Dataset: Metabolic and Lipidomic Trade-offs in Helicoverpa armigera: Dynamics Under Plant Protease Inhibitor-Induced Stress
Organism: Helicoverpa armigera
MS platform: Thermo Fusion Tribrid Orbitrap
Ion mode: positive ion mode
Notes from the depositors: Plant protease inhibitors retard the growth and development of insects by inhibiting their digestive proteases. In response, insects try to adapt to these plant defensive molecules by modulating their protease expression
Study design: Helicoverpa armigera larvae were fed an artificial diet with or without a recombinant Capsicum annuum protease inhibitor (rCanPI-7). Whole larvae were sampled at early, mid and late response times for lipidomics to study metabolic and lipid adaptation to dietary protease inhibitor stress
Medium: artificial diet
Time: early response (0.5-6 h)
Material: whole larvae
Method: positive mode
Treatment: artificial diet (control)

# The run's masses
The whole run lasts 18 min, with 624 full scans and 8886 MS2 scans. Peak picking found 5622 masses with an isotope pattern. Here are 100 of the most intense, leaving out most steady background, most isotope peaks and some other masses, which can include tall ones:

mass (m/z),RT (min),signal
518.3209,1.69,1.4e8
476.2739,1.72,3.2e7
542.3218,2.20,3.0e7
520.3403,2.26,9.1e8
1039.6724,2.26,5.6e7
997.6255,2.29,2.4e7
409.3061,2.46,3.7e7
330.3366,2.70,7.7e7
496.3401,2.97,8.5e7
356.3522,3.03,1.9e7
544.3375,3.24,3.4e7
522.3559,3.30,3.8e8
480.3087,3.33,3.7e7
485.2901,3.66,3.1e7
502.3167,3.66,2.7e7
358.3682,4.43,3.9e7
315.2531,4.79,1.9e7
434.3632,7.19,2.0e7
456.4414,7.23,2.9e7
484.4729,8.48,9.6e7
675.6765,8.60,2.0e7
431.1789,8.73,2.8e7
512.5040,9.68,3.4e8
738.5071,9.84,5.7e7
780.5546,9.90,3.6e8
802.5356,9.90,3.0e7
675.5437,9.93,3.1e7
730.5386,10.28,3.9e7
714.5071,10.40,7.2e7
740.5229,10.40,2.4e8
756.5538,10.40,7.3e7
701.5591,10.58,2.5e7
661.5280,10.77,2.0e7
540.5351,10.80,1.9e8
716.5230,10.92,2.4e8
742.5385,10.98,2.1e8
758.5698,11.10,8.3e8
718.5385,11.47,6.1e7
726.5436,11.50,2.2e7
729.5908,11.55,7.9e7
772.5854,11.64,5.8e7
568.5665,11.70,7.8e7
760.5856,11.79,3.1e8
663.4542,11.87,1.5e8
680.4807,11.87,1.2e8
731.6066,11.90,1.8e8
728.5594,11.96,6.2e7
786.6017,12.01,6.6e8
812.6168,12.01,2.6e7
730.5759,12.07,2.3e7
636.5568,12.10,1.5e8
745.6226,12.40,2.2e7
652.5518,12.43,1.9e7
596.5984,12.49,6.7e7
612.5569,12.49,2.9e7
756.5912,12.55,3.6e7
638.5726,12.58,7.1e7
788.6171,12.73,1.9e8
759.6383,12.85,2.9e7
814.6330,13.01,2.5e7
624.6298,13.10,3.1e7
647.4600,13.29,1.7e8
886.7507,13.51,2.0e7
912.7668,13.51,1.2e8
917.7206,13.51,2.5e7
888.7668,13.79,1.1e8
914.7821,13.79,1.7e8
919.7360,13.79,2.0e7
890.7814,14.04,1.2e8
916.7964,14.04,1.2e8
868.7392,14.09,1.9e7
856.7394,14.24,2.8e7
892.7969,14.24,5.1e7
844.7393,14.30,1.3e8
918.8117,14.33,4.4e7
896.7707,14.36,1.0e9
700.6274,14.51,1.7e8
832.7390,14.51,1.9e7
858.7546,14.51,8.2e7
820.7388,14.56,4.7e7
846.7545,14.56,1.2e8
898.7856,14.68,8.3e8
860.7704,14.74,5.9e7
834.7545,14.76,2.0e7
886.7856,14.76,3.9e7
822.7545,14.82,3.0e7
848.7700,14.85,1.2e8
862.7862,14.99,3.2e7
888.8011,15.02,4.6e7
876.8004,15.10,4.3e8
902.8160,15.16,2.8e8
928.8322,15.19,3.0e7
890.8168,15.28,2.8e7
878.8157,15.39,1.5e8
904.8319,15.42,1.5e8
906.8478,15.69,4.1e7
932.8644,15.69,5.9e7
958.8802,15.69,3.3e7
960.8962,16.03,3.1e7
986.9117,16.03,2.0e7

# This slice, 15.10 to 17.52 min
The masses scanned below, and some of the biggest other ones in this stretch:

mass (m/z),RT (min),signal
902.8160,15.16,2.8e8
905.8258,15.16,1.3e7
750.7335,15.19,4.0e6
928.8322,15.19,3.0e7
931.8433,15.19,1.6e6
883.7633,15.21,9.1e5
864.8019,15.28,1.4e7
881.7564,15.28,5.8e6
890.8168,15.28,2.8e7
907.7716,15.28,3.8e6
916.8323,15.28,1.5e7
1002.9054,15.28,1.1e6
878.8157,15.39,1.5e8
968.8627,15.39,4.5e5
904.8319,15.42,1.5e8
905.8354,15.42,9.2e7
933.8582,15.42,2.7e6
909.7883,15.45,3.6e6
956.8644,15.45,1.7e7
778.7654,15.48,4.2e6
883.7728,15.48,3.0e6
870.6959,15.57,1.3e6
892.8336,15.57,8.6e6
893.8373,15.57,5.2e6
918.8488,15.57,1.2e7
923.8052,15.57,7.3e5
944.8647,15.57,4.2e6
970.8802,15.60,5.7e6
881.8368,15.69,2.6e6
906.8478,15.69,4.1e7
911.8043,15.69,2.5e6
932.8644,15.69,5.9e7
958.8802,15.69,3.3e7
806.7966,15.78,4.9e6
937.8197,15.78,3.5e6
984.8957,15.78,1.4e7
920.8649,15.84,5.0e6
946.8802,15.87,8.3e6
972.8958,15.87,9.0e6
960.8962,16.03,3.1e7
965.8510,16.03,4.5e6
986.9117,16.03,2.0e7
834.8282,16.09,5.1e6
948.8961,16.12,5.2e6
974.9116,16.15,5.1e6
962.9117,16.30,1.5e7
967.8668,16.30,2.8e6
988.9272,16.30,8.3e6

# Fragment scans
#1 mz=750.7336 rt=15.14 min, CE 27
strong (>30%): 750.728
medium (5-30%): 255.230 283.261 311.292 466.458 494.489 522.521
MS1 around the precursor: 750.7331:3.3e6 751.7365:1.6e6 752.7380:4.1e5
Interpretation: Best ion formula, uncertain: C48H96NO4+. Confidence 0.53.
Annotated peaks: 750.728 C48H96NO4+ (precursor) | 522.521 C34H68NO2+ | 494.489 C32H64NO2+ | 466.458 C30H60NO2+ | 311.292 C20H39O2+ | 283.261 C18H35O2+ | 255.230 C16H31O2+

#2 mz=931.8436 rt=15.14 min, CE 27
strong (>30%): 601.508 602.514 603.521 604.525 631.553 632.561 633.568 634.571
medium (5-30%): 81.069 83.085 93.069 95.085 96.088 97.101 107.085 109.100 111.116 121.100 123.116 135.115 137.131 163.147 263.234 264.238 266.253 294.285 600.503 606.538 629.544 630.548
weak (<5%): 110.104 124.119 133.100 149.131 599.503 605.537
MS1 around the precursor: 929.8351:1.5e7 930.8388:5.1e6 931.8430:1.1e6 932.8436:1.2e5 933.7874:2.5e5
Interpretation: Composition C58H111N2O6+; not identified further. Another ion of the same compound would help confirm this. Confidence 0.98.
Annotated peaks: 634.571 C40H76NO4+ | 633.568 C40H75NO4+• | 604.525 C38H70NO4+ | 603.521 C38H69NO4+• | 263.234 C18H31O+ | 163.147 C12H19+ | 149.131 C11H17+ | 137.131 C10H17+ | 135.115 C10H15+ | 133.100 C10H13+ | 123.116 C9H15+ | 121.100 C9H13+ | 111.116 C8H15+ | 109.100 C8H13+ | 107.085 C8H11+ | 97.101 C7H13+ | 95.085 C7H11+ | 93.069 C7H9+ | 83.085 C6H11+ | 81.069 C6H9+

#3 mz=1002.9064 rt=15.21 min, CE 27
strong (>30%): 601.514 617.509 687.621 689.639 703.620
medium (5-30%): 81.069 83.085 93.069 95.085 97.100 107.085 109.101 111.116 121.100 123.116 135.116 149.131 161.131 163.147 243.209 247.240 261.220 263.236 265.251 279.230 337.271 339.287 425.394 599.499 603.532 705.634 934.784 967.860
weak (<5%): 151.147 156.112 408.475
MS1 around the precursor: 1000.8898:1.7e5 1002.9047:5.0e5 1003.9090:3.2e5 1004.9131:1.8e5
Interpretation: Formula only (level 4): ion C63H120NO7+; adduct uncertain.
Annotated peaks: 967.860 C63H115O6+ (H2O + NH3 lost) | 705.634 C45H85O5+ | 703.620 C45H83O5+ | 689.639 C45H85O4+ | 617.509 C39H69O5+ | 603.532 C39H71O4+ | 601.514 C39H69O4+ | 339.287 C21H39O3+ | 337.271 C21H37O3+ | 279.230 C18H31O2+ | 265.251 C18H33O+ | 263.236 C18H31O+ | 261.220 C18H29O+ | 247.240 C18H31+ | 243.209 C18H27+ | 163.147 C12H19+ | 161.131 C12H17+ | 151.147 C11H19+ | 149.131 C11H17+ | 135.116 C10H15+ | 123.116 C9H15+ | 121.100 C9H13+ | 111.116 C8H15+ | 109.101 C8H13+ | 107.085 C8H11+ | 97.100 C7H13+ | 95.085 C7H11+ | 93.069 C7H9+ | 83.085 C6H11+ | 81.069 C6H9+

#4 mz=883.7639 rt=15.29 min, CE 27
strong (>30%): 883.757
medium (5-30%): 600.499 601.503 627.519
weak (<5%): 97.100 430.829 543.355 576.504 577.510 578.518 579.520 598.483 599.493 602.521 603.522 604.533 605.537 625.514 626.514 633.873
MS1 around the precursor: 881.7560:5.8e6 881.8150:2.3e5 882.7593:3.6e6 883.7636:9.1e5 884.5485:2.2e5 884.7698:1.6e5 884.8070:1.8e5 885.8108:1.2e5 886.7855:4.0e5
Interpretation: Composition C55H102NaO6+; not identified further. The selected precursor is its M+2 isotope peak.

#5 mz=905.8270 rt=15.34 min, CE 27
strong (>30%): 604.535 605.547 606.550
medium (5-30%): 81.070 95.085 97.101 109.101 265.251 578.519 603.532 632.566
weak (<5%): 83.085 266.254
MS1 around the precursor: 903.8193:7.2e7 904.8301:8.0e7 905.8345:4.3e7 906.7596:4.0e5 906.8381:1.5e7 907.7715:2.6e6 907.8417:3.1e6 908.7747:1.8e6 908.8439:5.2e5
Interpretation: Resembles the [M+NH4]+ spectrum of TG 52:2 (m/z 876.8015); the precursor differs by +CH3N. So [M+NH4]+ of C56H105NO6. Treat the relationship as a lead only.
Annotated peaks: 605.547 C39H73O4+ | 603.532 C39H71O4+ | 265.251 C18H33O+ | 109.101 C8H13+ | 97.101 C7H13+ | 95.085 C7H11+

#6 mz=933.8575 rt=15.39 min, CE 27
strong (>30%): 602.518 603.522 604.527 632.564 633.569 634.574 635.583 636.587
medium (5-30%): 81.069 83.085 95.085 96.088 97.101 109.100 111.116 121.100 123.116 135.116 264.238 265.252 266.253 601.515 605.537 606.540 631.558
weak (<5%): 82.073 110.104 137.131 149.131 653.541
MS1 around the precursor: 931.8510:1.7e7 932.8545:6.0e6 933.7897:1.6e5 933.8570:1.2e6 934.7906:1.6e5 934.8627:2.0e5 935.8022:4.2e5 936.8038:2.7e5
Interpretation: Composition C58H113N2O6+; not identified further. Another ion of the same compound would help confirm this. Confidence 0.97.
Annotated peaks: 653.541 C38H73N2O6+ | 636.587 C40H78NO4+ | 634.574 C40H76NO4+ | 631.558 C36H75N2O6+ | 606.540 C38H72NO4+ | 605.537 C38H71NO4+• | 604.527 C38H70NO4+ | 265.252 C18H33O+ | 149.131 C11H17+ | 137.131 C10H17+ | 135.116 C10H15+ | 123.116 C9H15+ | 121.100 C9H13+ | 111.116 C8H15+ | 109.100 C8H13+ | 97.101 C7H13+ | 95.085 C7H11+ | 83.085 C6H11+ | 81.069 C6H9+

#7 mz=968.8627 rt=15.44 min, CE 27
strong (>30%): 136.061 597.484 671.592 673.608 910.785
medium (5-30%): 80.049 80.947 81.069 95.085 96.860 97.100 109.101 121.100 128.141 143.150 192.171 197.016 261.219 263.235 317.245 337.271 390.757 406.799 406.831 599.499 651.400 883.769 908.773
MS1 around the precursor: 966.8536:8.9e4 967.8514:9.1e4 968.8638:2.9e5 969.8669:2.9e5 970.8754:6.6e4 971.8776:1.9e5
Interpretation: Lipid: TG 59:5 (C62H110O6, [M+NH4]+).
Annotated peaks: 883.769 C57H103O6+ (C5H11N lost) | 673.608 C44H81O4+ | 671.592 C44H79O4+ | 599.499 C39H67O4+ | 597.484 C39H65O4+ | 337.271 C21H37O3+ | 317.245 C21H33O2+ | 263.235 C18H31O+ | 261.219 C18H29O+ | 121.100 C9H13+ | 109.101 C8H13+ | 97.100 C7H13+ | 95.085 C7H11+ | 81.069 C6H9+ | 80.049 C5H6N+

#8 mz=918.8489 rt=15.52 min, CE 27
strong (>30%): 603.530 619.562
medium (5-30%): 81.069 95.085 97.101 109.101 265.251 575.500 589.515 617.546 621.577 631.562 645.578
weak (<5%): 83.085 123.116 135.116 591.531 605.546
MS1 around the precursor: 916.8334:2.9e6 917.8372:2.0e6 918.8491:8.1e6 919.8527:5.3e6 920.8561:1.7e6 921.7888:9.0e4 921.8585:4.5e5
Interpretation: triacylglycerol; TG 55:2; C58H108O6; [M+NH4]+.
Annotated peaks: 645.578 C42H77O4+ | 631.562 C41H75O4+ | 621.577 C40H77O4+ | 619.562 C40H75O4+ | 617.546 C40H73O4+ | 605.546 C39H73O4+ | 603.530 C39H71O4+ | 591.531 C38H71O4+ | 589.515 C38H69O4+ | 575.500 C37H67O4+ | 265.251 C18H33O+ | 135.116 C10H15+ | 123.116 C9H15+ | 109.101 C8H13+ | 97.101 C7H13+ | 95.085 C7H11+ | 83.085 C6H11+ | 81.069 C6H9+

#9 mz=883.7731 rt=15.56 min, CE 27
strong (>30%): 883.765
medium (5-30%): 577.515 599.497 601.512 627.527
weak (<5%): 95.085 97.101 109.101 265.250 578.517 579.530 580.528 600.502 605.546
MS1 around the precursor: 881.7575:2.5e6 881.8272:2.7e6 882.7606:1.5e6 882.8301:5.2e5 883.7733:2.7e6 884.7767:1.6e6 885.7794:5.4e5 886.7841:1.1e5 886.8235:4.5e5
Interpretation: Ion C55H104NaO6+, likely [M+Na]+ of C55H104O6; structure open. Confidence 0.98.
Annotated peaks: 883.765 C55H104NaO6+ (precursor) | 627.527 C39H72NaO4+ | 601.512 C37H70NaO4+ | 599.497 C37H68NaO4+ | 265.250 C18H33O+ | 109.101 C8H13+ | 97.101 C7H13+ | 95.085 C7H11+

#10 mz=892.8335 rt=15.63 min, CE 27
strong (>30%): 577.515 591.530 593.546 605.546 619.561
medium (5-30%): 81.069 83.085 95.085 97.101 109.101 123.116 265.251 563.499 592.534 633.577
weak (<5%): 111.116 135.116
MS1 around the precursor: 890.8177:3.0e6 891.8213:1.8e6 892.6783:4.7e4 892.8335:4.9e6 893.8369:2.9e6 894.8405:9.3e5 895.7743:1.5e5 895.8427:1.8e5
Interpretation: Level 3: TG 53:1 | C56H106O6 | [M+NH4]+.
Annotated peaks: 633.577 C41H77O4+ | 619.561 C40H75O4+ | 605.546 C39H73O4+ | 593.546 C38H73O4+ | 591.530 C38H71O4+ | 577.515 C37H69O4+ | 563.499 C36H67O4+ | 265.251 C18H33O+ | 135.116 C10H15+ | 123.116 C9H15+ | 111.116 C8H15+ | 109.101 C8H13+ | 97.101 C7H13+ | 95.085 C7H11+ | 83.085 C6H11+ | 81.069 C6H9+

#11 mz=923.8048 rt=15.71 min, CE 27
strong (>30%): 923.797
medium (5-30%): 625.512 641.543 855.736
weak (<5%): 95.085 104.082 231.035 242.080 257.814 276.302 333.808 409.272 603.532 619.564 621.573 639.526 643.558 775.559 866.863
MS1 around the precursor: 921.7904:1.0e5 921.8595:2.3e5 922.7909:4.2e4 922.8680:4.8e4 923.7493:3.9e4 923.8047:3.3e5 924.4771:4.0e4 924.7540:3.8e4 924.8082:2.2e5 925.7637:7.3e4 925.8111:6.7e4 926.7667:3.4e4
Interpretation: Appears at about the same time as scan 8, and the two masses fit one molecule, C58H108O6, as [M+NH4]+ there and [M+Na]+ here. That would make the ion C58H108NaO6+.
Annotated peaks: 923.797 C58H108NaO6+ (precursor) | 855.736 C53H100NaO6+ (C5H8 lost) | 643.558 C40H76NaO4+ | 641.543 C40H74NaO4+ | 639.526 C40H72NaO4+ | 625.512 C39H70NaO4+ | 621.573 C38H78NaO4+ | 619.564 C40H75O4+ | 603.532 C39H71O4+ | 95.085 C7H11+

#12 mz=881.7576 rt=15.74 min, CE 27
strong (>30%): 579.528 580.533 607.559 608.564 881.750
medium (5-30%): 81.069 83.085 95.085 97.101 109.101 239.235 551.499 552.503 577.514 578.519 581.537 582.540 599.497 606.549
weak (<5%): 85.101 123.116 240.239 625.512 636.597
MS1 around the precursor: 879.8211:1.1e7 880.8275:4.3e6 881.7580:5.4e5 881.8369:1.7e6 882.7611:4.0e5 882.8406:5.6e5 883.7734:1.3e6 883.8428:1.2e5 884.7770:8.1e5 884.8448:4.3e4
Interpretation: Composition C55H102NaO6+; not identified further. This scan alone may not settle the call. Some main peaks are unassigned, so the spectrum may be mixed. The spectrum may be mixed.

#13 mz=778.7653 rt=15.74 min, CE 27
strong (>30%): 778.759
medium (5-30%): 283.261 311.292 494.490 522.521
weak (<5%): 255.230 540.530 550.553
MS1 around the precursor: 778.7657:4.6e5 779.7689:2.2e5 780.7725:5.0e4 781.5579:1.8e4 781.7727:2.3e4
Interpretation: Best ion formula, uncertain: C50H100NO4+. Confidence 0.53.
Annotated peaks: 778.759 C50H100NO4+ (precursor) | 550.553 C36H72NO2+ | 540.530 C34H70NO3+ | 522.521 C34H68NO2+ | 494.490 C32H64NO2+ | 311.292 C20H39O2+ | 283.261 C18H35O2+ | 255.230 C16H31O2+

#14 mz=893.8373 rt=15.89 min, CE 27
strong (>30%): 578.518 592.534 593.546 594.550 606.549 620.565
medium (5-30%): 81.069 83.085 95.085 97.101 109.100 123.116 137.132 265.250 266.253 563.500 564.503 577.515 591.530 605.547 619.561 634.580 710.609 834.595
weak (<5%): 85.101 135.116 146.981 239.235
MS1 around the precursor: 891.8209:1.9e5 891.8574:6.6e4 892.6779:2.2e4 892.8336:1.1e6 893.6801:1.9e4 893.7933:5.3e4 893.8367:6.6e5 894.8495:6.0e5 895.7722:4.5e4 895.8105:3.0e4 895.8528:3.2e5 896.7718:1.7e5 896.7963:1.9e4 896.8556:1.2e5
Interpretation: Composition C56H110NO6+; not identified further. The selected precursor is its M+1 isotope peak.

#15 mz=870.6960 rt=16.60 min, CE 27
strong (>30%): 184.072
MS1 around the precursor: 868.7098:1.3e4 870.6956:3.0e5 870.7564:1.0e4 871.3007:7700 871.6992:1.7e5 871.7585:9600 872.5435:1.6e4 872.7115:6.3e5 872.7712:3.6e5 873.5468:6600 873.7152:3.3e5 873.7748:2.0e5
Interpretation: Lipid: PC 42:2 (C50H96NO8P, [M+H]+).
Annotated peaks: 184.072 C5H15NO4P+

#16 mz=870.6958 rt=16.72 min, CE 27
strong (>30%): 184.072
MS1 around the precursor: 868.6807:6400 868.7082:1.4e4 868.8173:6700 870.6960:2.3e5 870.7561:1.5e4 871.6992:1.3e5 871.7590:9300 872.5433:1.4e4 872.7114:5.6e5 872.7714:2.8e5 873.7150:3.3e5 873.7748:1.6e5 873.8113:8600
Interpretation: Ion C50H97NO8P+, likely [M+H]+ of C50H96NO8P; structure open. Confidence 0.97.
Annotated peaks: 184.072 C5H15NO4P+

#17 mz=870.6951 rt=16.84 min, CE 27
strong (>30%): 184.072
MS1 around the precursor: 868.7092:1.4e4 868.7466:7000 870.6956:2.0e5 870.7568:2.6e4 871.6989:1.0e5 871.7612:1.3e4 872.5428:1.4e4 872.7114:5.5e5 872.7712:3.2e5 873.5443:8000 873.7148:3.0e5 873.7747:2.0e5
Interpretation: Lipid: PC 42:2 (C50H96NO8P, [M+H]+). Sum composition; the individual chains are not resolved.
Annotated peaks: 184.072 C5H15NO4P+

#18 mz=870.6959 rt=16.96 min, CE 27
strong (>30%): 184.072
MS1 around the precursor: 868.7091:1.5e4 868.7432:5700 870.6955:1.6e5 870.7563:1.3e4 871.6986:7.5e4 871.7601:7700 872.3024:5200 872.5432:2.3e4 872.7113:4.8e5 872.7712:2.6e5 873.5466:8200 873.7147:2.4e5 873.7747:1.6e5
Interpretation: Level 3: PC 42:2 | C50H96NO8P | [M+H]+.
Annotated peaks: 184.072 C5H15NO4P+

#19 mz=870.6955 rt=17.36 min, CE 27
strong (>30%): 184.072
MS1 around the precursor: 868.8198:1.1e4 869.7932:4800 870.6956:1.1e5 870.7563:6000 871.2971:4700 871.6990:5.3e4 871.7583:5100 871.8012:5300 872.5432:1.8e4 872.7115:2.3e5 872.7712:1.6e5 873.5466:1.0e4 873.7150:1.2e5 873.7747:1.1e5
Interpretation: PC 42:2, C50H96NO8P, [M+H]+; phosphatidylcholine by its class-specific fragments.
Annotated peaks: 184.072 C5H15NO4P+

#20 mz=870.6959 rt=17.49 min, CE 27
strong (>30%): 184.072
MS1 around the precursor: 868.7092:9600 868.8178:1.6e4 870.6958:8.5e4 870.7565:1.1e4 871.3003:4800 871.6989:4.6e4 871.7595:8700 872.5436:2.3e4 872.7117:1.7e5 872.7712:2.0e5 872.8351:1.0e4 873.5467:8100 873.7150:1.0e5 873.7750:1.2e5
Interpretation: Level 3: PC 42:2 | C50H96NO8P | [M+H]+. Only the total of carbons and double bonds is known.
Annotated peaks: 184.072 C5H15NO4P+

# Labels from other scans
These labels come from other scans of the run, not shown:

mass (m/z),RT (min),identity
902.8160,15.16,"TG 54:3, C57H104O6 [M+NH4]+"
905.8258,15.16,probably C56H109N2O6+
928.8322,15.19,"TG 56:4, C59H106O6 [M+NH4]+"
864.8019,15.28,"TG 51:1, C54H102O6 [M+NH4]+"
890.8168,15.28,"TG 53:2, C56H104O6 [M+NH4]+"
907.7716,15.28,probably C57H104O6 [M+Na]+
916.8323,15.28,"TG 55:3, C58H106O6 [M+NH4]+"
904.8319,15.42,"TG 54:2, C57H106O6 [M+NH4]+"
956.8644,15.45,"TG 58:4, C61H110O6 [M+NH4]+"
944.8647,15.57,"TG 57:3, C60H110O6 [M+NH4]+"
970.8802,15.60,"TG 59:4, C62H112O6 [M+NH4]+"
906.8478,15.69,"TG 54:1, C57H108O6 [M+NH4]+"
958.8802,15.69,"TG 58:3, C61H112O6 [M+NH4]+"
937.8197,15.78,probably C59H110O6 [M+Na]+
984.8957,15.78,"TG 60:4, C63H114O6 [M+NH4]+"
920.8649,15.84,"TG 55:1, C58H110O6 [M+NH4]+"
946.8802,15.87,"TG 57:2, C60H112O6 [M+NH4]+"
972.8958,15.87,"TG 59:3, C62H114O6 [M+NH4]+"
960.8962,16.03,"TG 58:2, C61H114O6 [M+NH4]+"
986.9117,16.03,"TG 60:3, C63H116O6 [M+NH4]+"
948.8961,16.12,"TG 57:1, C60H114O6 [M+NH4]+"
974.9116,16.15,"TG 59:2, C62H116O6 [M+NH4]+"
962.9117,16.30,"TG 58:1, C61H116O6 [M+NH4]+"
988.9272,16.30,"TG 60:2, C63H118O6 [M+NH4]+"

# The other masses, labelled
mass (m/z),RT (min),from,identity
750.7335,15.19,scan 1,tentatively C48H96NO4+
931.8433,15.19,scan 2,probably C58H111N2O6+
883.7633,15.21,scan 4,perhaps an isotope peak of C55H102NaO6+
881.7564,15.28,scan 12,probably C55H102NaO6+ (the spectrum may be mixed)
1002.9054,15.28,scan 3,C63H120NO7+
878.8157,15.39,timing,probably [M+NH4]+ of the molecule that gives 883.7728 (C55H104O6)
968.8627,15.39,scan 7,"TG 59:5, C62H110O6 [M+NH4]+"
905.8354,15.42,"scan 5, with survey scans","probably an isotope peak of 904.8319, and not the ion that its scan alone suggests"
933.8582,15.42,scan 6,probably C58H113N2O6+
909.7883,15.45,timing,probably [M+Na]+ of the molecule that gives 904.8319 (TG 54:2)
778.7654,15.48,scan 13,tentatively C50H100NO4+
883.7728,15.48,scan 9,probably C55H104O6 [M+Na]+
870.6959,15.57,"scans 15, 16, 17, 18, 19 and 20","PC 42:2, C50H96NO8P [M+H]+"
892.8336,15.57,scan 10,"TG 53:1, C56H106O6 [M+NH4]+"
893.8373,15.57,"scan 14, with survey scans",probably an isotope peak of 892.8336
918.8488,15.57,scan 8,"TG 55:2, C58H108O6 [M+NH4]+"
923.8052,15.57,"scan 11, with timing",probably [M+Na]+ of the molecule that gives 918.8488 (TG 55:2)
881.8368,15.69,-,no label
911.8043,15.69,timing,probably [M+Na]+ of the molecule that gives 906.8478 (TG 54:1)
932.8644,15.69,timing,probably [M+NH4]+ of the molecule that gives 937.8197 (C59H110O6)
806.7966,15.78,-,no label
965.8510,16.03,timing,probably [M+Na]+ of the molecule that gives 960.8962 (TG 58:2)
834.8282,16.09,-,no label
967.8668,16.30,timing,probably [M+Na]+ of the molecule that gives 962.9117 (TG 58:1)

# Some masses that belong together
- At 15.42 min, 2 masses probably come from one molecule, TG 54:2 (C57H106O6): 904.8319 [M+NH4]+ and 909.7883 [M+Na]+.
- At 15.48 min, 2 masses probably come from one molecule, C55H104O6: 883.7728 [M+Na]+ and 878.8157 [M+NH4]+.
- At 15.57 min, 2 masses probably come from one molecule, TG 55:2 (C58H108O6): 918.8488 [M+NH4]+ and 923.8052 [M+Na]+.
- At 15.69 min, 2 masses probably come from one molecule, TG 54:1 (C57H108O6): 906.8478 [M+NH4]+ and 911.8043 [M+Na]+.
- At 15.78 min, 2 masses probably come from one molecule, C59H110O6: 937.8197 [M+Na]+ and 932.8644 [M+NH4]+.
- At 16.03 min, 2 masses probably come from one molecule, TG 58:2 (C61H114O6): 960.8962 [M+NH4]+ and 965.8510 [M+Na]+.
- At 16.30 min, 2 masses probably come from one molecule, TG 58:1 (C61H116O6): 962.9117 [M+NH4]+ and 967.8668 [M+Na]+.